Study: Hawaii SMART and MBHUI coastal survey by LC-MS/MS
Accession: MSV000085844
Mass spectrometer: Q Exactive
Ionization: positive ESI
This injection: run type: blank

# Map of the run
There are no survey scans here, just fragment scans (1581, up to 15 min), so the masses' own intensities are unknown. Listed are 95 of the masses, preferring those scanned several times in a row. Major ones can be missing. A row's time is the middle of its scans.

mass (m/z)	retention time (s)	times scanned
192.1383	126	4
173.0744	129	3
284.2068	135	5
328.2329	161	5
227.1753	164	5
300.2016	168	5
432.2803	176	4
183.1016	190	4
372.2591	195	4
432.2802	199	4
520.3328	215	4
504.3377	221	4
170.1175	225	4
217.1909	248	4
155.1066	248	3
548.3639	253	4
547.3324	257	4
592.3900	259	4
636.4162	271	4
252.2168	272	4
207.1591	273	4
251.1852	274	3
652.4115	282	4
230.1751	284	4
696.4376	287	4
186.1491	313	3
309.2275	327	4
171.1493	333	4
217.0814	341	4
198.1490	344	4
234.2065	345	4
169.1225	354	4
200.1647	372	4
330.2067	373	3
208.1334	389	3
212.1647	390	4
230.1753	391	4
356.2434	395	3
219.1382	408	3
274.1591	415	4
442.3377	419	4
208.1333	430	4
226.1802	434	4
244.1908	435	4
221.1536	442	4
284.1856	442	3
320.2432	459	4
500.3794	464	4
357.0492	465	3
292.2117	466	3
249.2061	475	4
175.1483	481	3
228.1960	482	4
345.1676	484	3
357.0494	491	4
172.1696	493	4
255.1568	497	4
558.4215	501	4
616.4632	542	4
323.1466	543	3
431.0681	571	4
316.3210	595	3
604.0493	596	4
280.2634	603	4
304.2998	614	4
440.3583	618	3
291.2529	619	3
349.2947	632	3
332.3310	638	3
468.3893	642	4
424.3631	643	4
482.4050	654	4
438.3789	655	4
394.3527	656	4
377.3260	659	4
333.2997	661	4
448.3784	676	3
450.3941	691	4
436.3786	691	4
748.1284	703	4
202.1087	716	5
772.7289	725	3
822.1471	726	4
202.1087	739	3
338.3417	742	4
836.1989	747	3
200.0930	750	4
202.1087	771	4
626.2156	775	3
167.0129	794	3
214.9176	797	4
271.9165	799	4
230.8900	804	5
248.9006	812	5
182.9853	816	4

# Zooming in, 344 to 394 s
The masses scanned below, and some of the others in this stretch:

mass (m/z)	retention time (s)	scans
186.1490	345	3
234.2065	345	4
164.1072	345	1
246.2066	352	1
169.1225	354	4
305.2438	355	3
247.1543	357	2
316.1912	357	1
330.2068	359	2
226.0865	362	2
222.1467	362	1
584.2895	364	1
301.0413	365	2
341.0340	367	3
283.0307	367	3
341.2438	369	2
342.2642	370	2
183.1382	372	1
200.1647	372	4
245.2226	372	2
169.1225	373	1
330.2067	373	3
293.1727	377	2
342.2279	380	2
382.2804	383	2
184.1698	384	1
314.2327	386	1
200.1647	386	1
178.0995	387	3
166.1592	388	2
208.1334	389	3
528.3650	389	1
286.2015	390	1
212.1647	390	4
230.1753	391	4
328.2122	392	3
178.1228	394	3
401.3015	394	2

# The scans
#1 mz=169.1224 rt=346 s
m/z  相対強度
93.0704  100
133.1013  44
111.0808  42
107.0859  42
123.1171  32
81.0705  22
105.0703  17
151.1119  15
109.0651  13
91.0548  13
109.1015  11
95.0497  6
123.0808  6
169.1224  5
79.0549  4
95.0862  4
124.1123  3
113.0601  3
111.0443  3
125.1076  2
Likely formula C10H16O2 ([M+H]+, ion C10H17O2+). (p = 0.85).
Peak assignments:
- 79.0549: C6H7+ (C4H10O2 lost)
- 81.0705: C6H9+ (C4H8O2 lost)
- 91.0548: C7H7+
- 93.0704: C7H9+ (C3H8O2 lost)
- 95.0497: C6H7O+ (C4H10O lost)
- 95.0862: C7H11+ (C3H6O2 lost)
- 105.0703: C8H9+
- 107.0859: C8H11+ (C2H6O2 lost)
- 109.0651: C7H9O+ (C3H8O lost)
- 109.1015: C8H13+ (C2H4O2 lost)
- 111.0808: C7H11O+ (C3H6O lost)
- 123.0808: C8H11O+ (C2H6O lost)
- 123.1171: C9H15+ (CH2O2 lost)
- 133.1013: C10H13+ (2 H2O lost)
- 151.1119: C10H15O+ (H2O lost)
- 169.1224: C10H17O2+ (precursor)

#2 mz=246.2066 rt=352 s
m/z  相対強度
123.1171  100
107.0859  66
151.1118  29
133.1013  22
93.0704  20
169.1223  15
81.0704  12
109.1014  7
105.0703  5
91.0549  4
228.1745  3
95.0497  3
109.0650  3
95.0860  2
Composition C13H28NO3+; not identified further. (p = 0.94).
Peak assignments:
- 81.0704: C6H9+
- 91.0549: C7H7+
- 93.0704: C7H9+
- 105.0703: C8H9+
- 107.0859: C8H11+
- 109.1014: C8H13+
- 123.1171: C9H15+
- 133.1013: C10H13+
- 151.1118: C10H15O+
- 169.1223: C10H17O2+

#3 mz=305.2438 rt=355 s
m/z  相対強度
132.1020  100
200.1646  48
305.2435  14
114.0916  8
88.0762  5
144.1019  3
Likely formula C15H32N2O4 ([M+H]+, ion C15H33N2O4+). (p = 0.95). Class: Carboxylic acids and derivatives.
Peak assignments:
- 88.0762: C4H10NO+
- 114.0916: C6H12NO+ (C9H21NO3 lost)
- 132.1020: C6H14NO2+ (C9H19NO2 lost)
- 200.1646: C11H22NO2+ (C4H11NO2 lost)
- 305.2435: C15H33N2O4+ (precursor)

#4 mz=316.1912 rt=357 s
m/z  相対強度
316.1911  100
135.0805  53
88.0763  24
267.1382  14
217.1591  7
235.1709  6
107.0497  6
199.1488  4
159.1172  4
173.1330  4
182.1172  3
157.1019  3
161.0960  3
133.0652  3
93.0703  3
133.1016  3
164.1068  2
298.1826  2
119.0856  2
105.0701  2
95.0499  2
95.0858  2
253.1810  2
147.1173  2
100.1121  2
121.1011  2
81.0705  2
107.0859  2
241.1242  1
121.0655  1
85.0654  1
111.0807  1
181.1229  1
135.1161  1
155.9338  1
Likely formula C19H25NO3 ([M+H]+, ion C19H26NO3+). (p = 0.95). Class: Benzene and substituted derivatives.
Peak assignments:
- 88.0763: C4H10NO+
- 93.0703: C7H9+
- 95.0499: C6H7O+
- 105.0701: C8H9+
- 107.0497: C7H7O+
- 119.0856: C9H11+ (C10H15NO3 lost)
- 133.0652: C9H9O+ (C10H17NO2 lost)
- 133.1016: C10H13+ (C9H13NO3 lost)
- 135.0805: C9H11O+ (C10H15NO2 lost)
- 157.1019: C12H13+ (C7H13NO3 lost)
- 159.1172: C12H15+ (C7H11NO3 lost)
- 161.0960: C11H13O+ (C8H13NO2 lost)
- 164.1068: C10H14NO+ (C9H12O2 lost)
- 173.1330: C13H17+ (C6H9NO3 lost)
- 199.1488: C15H19+ (C4H7NO3 lost)
- 217.1591: C15H21O+ (C4H5NO2 lost)
- 235.1709: C15H23O2+ (C4H3NO lost)
- 267.1382: C18H19O2+
- 316.1911: C19H26NO3+ (precursor)
Possible structures for C19H25NO3 [M+H]+ (probability):
- 21% CNCC(O)COc1ccc(C(C)(C)c2ccc(O)cc2)cc1 (in silico)
- 79% none of these

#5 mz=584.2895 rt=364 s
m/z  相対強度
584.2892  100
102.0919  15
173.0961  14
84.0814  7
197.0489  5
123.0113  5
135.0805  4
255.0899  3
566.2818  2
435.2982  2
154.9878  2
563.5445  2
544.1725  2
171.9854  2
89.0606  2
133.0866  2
Losses from the precursor: H2O to 566.2818. Tentative formulas, best first: C29H46NO9S+, score 0.70. Assuming C29H46NO9S+: peaks explained: 566.2818 C29H44NO8S+, 197.0489 C6H13O5S+, 173.0961 C12H13O+, 135.0805 C9H11O+, 133.0866 C6H13O3+, 123.0113 C3H7O3S+, 102.0919 C5H12NO+, 89.0606 C4H9O2+, 84.0814 C5H10N+.

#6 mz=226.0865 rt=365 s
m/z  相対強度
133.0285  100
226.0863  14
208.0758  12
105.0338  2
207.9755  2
Likely formula C14H11NO2 ([M+H]+, ion C14H12NO2+). (p = 0.97).
Peak assignments:
- 133.0285: C8H5O2+ (C6H7N lost)
- 208.0758: C14H10NO+ (H2O lost)
- 226.0863: C14H12NO2+ (precursor)

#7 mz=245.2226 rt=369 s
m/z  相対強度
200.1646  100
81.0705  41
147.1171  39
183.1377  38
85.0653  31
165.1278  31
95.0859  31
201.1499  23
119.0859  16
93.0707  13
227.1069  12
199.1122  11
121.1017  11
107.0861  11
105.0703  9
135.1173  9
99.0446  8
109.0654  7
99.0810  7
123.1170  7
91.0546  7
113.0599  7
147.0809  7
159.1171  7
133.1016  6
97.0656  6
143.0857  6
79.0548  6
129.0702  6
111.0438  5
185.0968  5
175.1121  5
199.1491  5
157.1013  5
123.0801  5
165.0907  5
Tentative composition C13H29N2O2+. This ion alone may not settle the call. (p = 0.76).
Peak assignments:
- 79.0548: C6H7+
- 81.0705: C6H9+
- 85.0653: C5H9O+ (C8H20N2O lost)
- 91.0546: C7H7+
- 93.0707: C7H9+
- 95.0859: C7H11+
- 97.0656: C6H9O+
- 99.0446: C5H7O2+
- 99.0810: C6H11O+ (C7H18N2O lost)
- 105.0703: C8H9+
- 107.0861: C8H11+
- 109.0654: C7H9O+
- 111.0438: C6H7O2+
- 113.0599: C6H9O2+
- 119.0859: C9H11+
- 121.1017: C9H13+
- 123.0801: C8H11O+
- 123.1170: C9H15+
- 133.1016: C10H13+
- 135.1173: C10H15+
- 200.1646: C11H22NO2+ (C2H7N lost)

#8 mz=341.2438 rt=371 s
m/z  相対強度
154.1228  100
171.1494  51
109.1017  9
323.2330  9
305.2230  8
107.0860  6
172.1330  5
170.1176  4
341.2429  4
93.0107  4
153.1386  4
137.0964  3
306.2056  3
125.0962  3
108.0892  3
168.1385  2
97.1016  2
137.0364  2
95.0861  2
Likely formula C18H32N2O4 ([M+H]+, ion C18H33N2O4+). (p = 0.86).
Peak assignments:
- 107.0860: C8H11+
- 109.1017: C8H13+
- 154.1228: C9H16NO+ (C9H17NO3 lost)
- 170.1176: C9H16NO2+ (C9H17NO2 lost)
- 171.1494: C9H19N2O+ (C9H14O3 lost)
- 172.1330: C9H18NO2+ (C9H15NO2 lost)
- 305.2230: C18H29N2O2+ (2 H2O lost)
- 323.2330: C18H31N2O3+ (H2O lost)
- 341.2429: C18H33N2O4+ (precursor)

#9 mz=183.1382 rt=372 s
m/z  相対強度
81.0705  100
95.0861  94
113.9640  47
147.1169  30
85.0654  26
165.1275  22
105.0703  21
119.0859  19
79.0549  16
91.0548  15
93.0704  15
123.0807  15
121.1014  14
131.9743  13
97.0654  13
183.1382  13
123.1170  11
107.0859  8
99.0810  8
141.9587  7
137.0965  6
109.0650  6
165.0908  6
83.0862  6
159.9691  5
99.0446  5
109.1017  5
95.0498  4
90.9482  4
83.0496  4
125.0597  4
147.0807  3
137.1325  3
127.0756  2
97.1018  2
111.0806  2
Composition C11H19O2+; not identified further. (p = 1.00).
Peak assignments:
- 79.0549: C6H7+ (C5H12O2 lost)
- 81.0705: C6H9+ (C5H10O2 lost)
- 83.0862: C6H11+ (C5H8O2 lost)
- 85.0654: C5H9O+ (C6H10O lost)
- 91.0548: C7H7+
- 93.0704: C7H9+ (C4H10O2 lost)
- 95.0498: C6H7O+ (C5H12O lost)
- 95.0861: C7H11+ (C4H8O2 lost)
- 97.0654: C6H9O+ (C5H10O lost)
- 99.0446: C5H7O2+ (C6H12 lost)
- 99.0810: C6H11O+ (C5H8O lost)
- 105.0703: C8H9+
- 107.0859: C8H11+ (C3H8O2 lost)
- 109.0650: C7H9O+ (C4H10O lost)
- 109.1017: C8H13+ (C3H6O2 lost)
- 119.0859: C9H11+
- 121.1014: C9H13+ (C2H6O2 lost)
- 123.0807: C8H11O+ (C3H8O lost)
- 123.1170: C9H15+ (C2H4O2 lost)
- 137.0965: C9H13O+ (C2H6O lost)
- 147.1169: C11H15+ (2 H2O lost)
- 165.1275: C11H17O+ (H2O lost)
- 183.1382: C11H19O2+ (precursor)

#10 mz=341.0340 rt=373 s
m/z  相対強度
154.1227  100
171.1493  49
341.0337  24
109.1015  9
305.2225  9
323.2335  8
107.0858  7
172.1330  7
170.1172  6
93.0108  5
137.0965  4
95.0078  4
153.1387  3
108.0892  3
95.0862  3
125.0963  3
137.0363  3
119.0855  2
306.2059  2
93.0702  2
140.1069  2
Low-mass fragments fit 109.1015 C8H13+, 107.0858 C8H11+.

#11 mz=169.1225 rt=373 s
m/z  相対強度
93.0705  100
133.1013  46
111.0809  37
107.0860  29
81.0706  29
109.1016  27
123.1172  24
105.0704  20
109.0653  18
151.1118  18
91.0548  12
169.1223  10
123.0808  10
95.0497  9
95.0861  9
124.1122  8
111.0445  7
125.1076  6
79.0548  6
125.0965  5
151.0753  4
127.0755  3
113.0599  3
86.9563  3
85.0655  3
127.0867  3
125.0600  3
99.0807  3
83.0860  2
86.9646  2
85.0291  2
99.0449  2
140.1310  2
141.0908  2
Composition C10H17O2+; not identified further. (p = 1.00). Class: Lactones.
Peak assignments:
- 79.0548: C6H7+ (C4H10O2 lost)
- 81.0706: C6H9+ (C4H8O2 lost)
- 91.0548: C7H7+
- 93.0705: C7H9+ (C3H8O2 lost)
- 95.0497: C6H7O+ (C4H10O lost)
- 95.0861: C7H11+ (C3H6O2 lost)
- 105.0704: C8H9+
- 107.0860: C8H11+ (C2H6O2 lost)
- 109.0653: C7H9O+ (C3H8O lost)
- 109.1016: C8H13+ (C2H4O2 lost)
- 111.0445: C6H7O2+ (C4H10 lost)
- 111.0809: C7H11O+ (C3H6O lost)
- 123.0808: C8H11O+ (C2H6O lost)
- 123.1172: C9H15+ (CH2O2 lost)
- 125.0965: C8H13O+ (C2H4O lost)
- 133.1013: C10H13+ (2 H2O lost)
- 151.1118: C10H15O+ (H2O lost)
- 169.1223: C10H17O2+ (precursor)

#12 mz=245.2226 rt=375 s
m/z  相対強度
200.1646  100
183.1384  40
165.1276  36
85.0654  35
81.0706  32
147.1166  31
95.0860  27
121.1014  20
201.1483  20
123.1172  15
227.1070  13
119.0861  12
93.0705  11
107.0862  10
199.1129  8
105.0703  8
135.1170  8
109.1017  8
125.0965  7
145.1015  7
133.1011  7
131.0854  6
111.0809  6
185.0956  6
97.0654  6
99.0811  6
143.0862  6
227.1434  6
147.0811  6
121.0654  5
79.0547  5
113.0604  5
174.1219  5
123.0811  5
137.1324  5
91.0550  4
Losses from the precursor: C2H7N to 200.1646. Low-mass fragments fit 123.1172 C9H15+, 109.1017 C8H13+, 99.0811 C6H11O+, 95.0860 C7H11+, 85.0654 C5H9O+. Tentative formulas, best first: C13H29N2O2+, score 0.13.

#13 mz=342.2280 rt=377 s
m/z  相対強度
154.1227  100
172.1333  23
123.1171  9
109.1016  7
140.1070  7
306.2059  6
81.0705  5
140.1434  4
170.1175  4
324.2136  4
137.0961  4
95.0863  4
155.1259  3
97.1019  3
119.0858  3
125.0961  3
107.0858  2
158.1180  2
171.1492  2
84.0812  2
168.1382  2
Likely formula C18H31NO5 ([M+H]+, ion C18H32NO5+). (p = 0.96).
Peak assignments:
- 81.0705: C6H9+
- 109.1016: C8H13+
- 123.1171: C9H15+
- 140.1070: C8H14NO+
- 140.1434: C9H18N+
- 154.1227: C9H16NO+ (C9H16O4 lost)
- 172.1333: C9H18NO2+ (C9H14O3 lost)
Possible structures for C18H31NO5 [M+H]+ (probability):
- 12% O=C(O)CCCCCCCC(=O)NCC1(CC(=O)O)CCCCC1 (in silico)
- 88% none of these

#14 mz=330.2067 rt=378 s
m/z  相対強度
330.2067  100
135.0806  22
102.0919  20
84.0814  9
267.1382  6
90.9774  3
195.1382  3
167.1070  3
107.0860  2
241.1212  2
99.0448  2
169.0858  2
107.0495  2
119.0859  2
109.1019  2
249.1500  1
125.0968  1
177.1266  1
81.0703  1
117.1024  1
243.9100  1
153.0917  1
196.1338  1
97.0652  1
Tentatively CN(C)CC(O)COc1ccc(C(C)(C)c2ccc(O)cc2)cc1 or a related isomer (C20H27NO3, [M+H]+). (p = 0.51). Class: Benzene and substituted derivatives.
Peak assignments:
- 81.0703: C6H9+
- 84.0814: C5H10N+
- 97.0652: C6H9O+
- 99.0448: C5H7O2+
- 102.0919: C5H12NO+
- 107.0495: C7H7O+
- 107.0860: C8H11+
- 109.1019: C8H13+
- 119.0859: C9H11+
- 125.0968: C8H13O+
- 135.0806: C9H11O+ (C11H17NO2 lost)
- 153.0917: C9H13O2+ (C11H15NO lost)
- 167.1070: C10H15O2+ (C10H13NO lost)
- 169.0858: C9H13O3+ (C11H15N lost)
- 195.1382: C12H19O2+ (C8H9NO lost)
- 196.1338: C11H18NO2+ (C9H10O lost)
- 249.1500: C15H21O3+ (C5H7N lost)
- 267.1382: C18H19O2+
- 330.2067: C20H28NO3+ (precursor)
Possible structures for C20H27NO3 [M+H]+ (probability):
- 35% CN(C)CC(O)COc1ccc(C(C)(C)c2ccc(O)cc2)cc1
- 7% CCNCC(O)COc1ccc(C(C)(C)c2ccc(O)cc2)cc1 (in silico)
- 58% none of these

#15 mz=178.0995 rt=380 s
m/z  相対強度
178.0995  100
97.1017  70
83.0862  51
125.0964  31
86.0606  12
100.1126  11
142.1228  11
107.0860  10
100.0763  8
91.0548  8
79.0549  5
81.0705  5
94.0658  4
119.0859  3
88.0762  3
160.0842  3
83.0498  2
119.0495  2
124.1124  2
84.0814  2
[M+H]+ of C8H16ClNO; best candidate, uncertain: 8-chlorooctanamide, NC(=O)CCCCCCCCl. (p = 0.64). Class: Fatty Acyls.
Peak assignments:
- 79.0549: C6H7+
- 81.0705: C6H9+
- 83.0862: C6H11+ (C2H6ClNO lost)
- 86.0606: C4H8NO+ (C4H9Cl lost)
- 88.0762: C4H10NO+ (C4H7Cl lost)
- 97.1017: C7H13+ (CH4ClNO lost)
- 100.0763: C5H10NO+ (C3H7Cl lost)
- 100.1126: C6H14N+ (C2H3ClO lost)
- 142.1228: C8H16NO+ (HCl lost)
- 178.0995: C8H17ClNO+ (precursor)
Possible structures for C8H16ClNO [M+H]+ (probability):
- 64% 8-chlorooctanamide, NC(=O)CCCCCCCCl
- 36% none of these

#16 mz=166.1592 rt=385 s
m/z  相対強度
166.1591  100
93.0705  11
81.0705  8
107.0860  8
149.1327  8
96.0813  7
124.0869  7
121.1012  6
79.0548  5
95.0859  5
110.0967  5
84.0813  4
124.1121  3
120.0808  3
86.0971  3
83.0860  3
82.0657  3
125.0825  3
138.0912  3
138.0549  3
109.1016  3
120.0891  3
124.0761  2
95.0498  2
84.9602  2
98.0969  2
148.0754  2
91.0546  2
Composition C11H20N+; not identified further. May be an in-source fragment. (p = 0.98).
Peak assignments:
- 79.0548: C6H7+ (C5H13N lost)
- 81.0705: C6H9+ (C5H11N lost)
- 82.0657: C5H8N+ (C6H12 lost)
- 83.0860: C6H11+ (C5H9N lost)
- 84.0813: C5H10N+ (C6H10 lost)
- 86.0971: C5H12N+ (C6H8 lost)
- 91.0546: C7H7+
- 93.0705: C7H9+ (C4H11N lost)
- 95.0859: C7H11+ (C4H9N lost)
- 96.0813: C6H10N+ (C5H10 lost)
- 98.0969: C6H12N+ (C5H8 lost)
- 107.0860: C8H11+ (C3H9N lost)
- 109.1016: C8H13+ (C3H7N lost)
- 110.0967: C7H12N+ (C4H8 lost)
- 121.1012: C9H13+ (C2H7N lost)
- 124.1121: C8H14N+ (C3H6 lost)
- 149.1327: C11H17+ (NH3 lost)
- 166.1591: C11H20N+ (precursor)

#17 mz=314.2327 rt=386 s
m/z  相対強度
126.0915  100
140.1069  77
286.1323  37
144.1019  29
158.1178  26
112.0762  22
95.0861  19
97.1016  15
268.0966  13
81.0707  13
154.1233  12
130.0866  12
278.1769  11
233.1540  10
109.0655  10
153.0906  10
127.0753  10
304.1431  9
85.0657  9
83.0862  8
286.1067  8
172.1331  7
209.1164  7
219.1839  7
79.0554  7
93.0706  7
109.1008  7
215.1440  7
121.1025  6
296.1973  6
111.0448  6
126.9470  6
Tentative composition C17H32NO4+. (p = 0.84).
Peak assignments:
- 79.0554: C6H7+
- 81.0707: C6H9+
- 83.0862: C6H11+
- 85.0657: C5H9O+
- 93.0706: C7H9+
- 95.0861: C7H11+
- 97.1016: C7H13+
- 109.0655: C7H9O+
- 109.1008: C8H13+
- 111.0448: C6H7O2+
- 112.0762: C6H10NO+
- 121.1025: C9H13+ (C8H19NO4 lost)
- 126.0915: C7H12NO+ (C10H20O3 lost)
- 127.0753: C7H11O2+ (C10H21NO2 lost)
- 130.0866: C6H12NO2+ (C11H20O2 lost)
- 140.1069: C8H14NO+ (C9H18O3 lost)
- 144.1019: C7H14NO2+ (C10H18O2 lost)
- 153.0906: C9H13O2+ (C8H19NO2 lost)
- 154.1233: C9H16NO+ (C8H16O3 lost)
- 158.1178: C8H16NO2+ (C9H16O2 lost)
- 172.1331: C9H18NO2+ (C8H14O2 lost)
- 215.1440: C15H19O+
- 233.1540: C15H21O2+

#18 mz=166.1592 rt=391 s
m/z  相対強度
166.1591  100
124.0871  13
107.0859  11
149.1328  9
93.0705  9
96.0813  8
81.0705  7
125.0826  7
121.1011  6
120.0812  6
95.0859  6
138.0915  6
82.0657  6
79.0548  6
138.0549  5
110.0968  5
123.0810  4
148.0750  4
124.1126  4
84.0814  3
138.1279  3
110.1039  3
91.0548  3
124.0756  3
Composition C11H20N+; not identified further. May be an in-source fragment. (p = 0.98).
Peak assignments:
- 79.0548: C6H7+ (C5H13N lost)
- 81.0705: C6H9+ (C5H11N lost)
- 82.0657: C5H8N+ (C6H12 lost)
- 84.0814: C5H10N+ (C6H10 lost)
- 91.0548: C7H7+
- 93.0705: C7H9+ (C4H11N lost)
- 95.0859: C7H11+ (C4H9N lost)
- 96.0813: C6H10N+ (C5H10 lost)
- 107.0859: C8H11+ (C3H9N lost)
- 110.0968: C7H12N+ (C4H8 lost)
- 121.1011: C9H13+ (C2H7N lost)
- 124.1126: C8H14N+ (C3H6 lost)
- 138.1279: C9H16N+ (C2H4 lost)
- 149.1328: C11H17+ (NH3 lost)
- 166.1591: C11H20N+ (precursor)

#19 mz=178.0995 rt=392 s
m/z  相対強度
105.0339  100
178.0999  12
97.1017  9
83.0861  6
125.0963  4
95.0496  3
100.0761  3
[M+H]+ of C8H16ClNO; best candidate, uncertain: 8-chlorooctanamide, NC(=O)CCCCCCCCl. (p = 0.57).
Peak assignments:
- 83.0861: C6H11+ (C2H6ClNO lost)
- 97.1017: C7H13+ (CH4ClNO lost)
- 178.0999: C8H17ClNO+ (precursor)
Possible structures for C8H16ClNO [M+H]+ (probability):
- 57% 8-chlorooctanamide, NC(=O)CCCCCCCCl
- 43% none of these

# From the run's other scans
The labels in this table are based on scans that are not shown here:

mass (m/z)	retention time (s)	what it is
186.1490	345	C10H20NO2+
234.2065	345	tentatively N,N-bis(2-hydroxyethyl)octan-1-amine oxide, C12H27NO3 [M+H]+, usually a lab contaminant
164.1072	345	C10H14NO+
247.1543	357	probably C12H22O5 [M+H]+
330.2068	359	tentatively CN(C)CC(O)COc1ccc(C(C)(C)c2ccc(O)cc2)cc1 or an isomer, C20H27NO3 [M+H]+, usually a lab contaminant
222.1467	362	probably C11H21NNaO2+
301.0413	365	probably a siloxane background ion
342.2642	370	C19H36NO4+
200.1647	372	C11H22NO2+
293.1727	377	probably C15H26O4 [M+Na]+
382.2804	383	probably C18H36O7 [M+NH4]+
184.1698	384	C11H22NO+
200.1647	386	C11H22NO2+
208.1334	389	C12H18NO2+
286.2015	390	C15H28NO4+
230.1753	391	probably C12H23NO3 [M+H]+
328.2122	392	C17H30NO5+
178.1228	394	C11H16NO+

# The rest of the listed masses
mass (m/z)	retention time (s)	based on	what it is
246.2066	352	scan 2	C13H28NO3+
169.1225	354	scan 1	probably C10H16O2 [M+H]+
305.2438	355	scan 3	probably C15H32N2O4 [M+H]+
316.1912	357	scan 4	probably C19H25NO3 [M+H]+
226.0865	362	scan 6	probably C14H11NO2 [M+H]+
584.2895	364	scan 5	unknown
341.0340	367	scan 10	unknown
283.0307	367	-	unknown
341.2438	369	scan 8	probably C18H32N2O4 [M+H]+
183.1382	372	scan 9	C11H19O2+
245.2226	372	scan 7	tentatively C13H29N2O2+
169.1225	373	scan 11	C10H17O2+
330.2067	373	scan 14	tentatively CN(C)CC(O)COc1ccc(C(C)(C)c2ccc(O)cc2)cc1 or an isomer, C20H27NO3 [M+H]+, usually a lab contaminant
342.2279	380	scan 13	probably C18H31NO5 [M+H]+
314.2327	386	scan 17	tentatively C17H32NO4+
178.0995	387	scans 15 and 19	tentatively 8-chlorooctanamide, C8H16ClNO [M+H]+
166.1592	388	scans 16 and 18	C11H20N+
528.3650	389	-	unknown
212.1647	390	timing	probably [M+H-H2O]+ of the molecule that gives 230.1753 (C12H23NO3)
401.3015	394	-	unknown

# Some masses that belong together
- At 391 s, 2 masses probably come from one molecule, C12H23NO3: 230.1753 [M+H]+ and 212.1647 [M+H-H2O]+.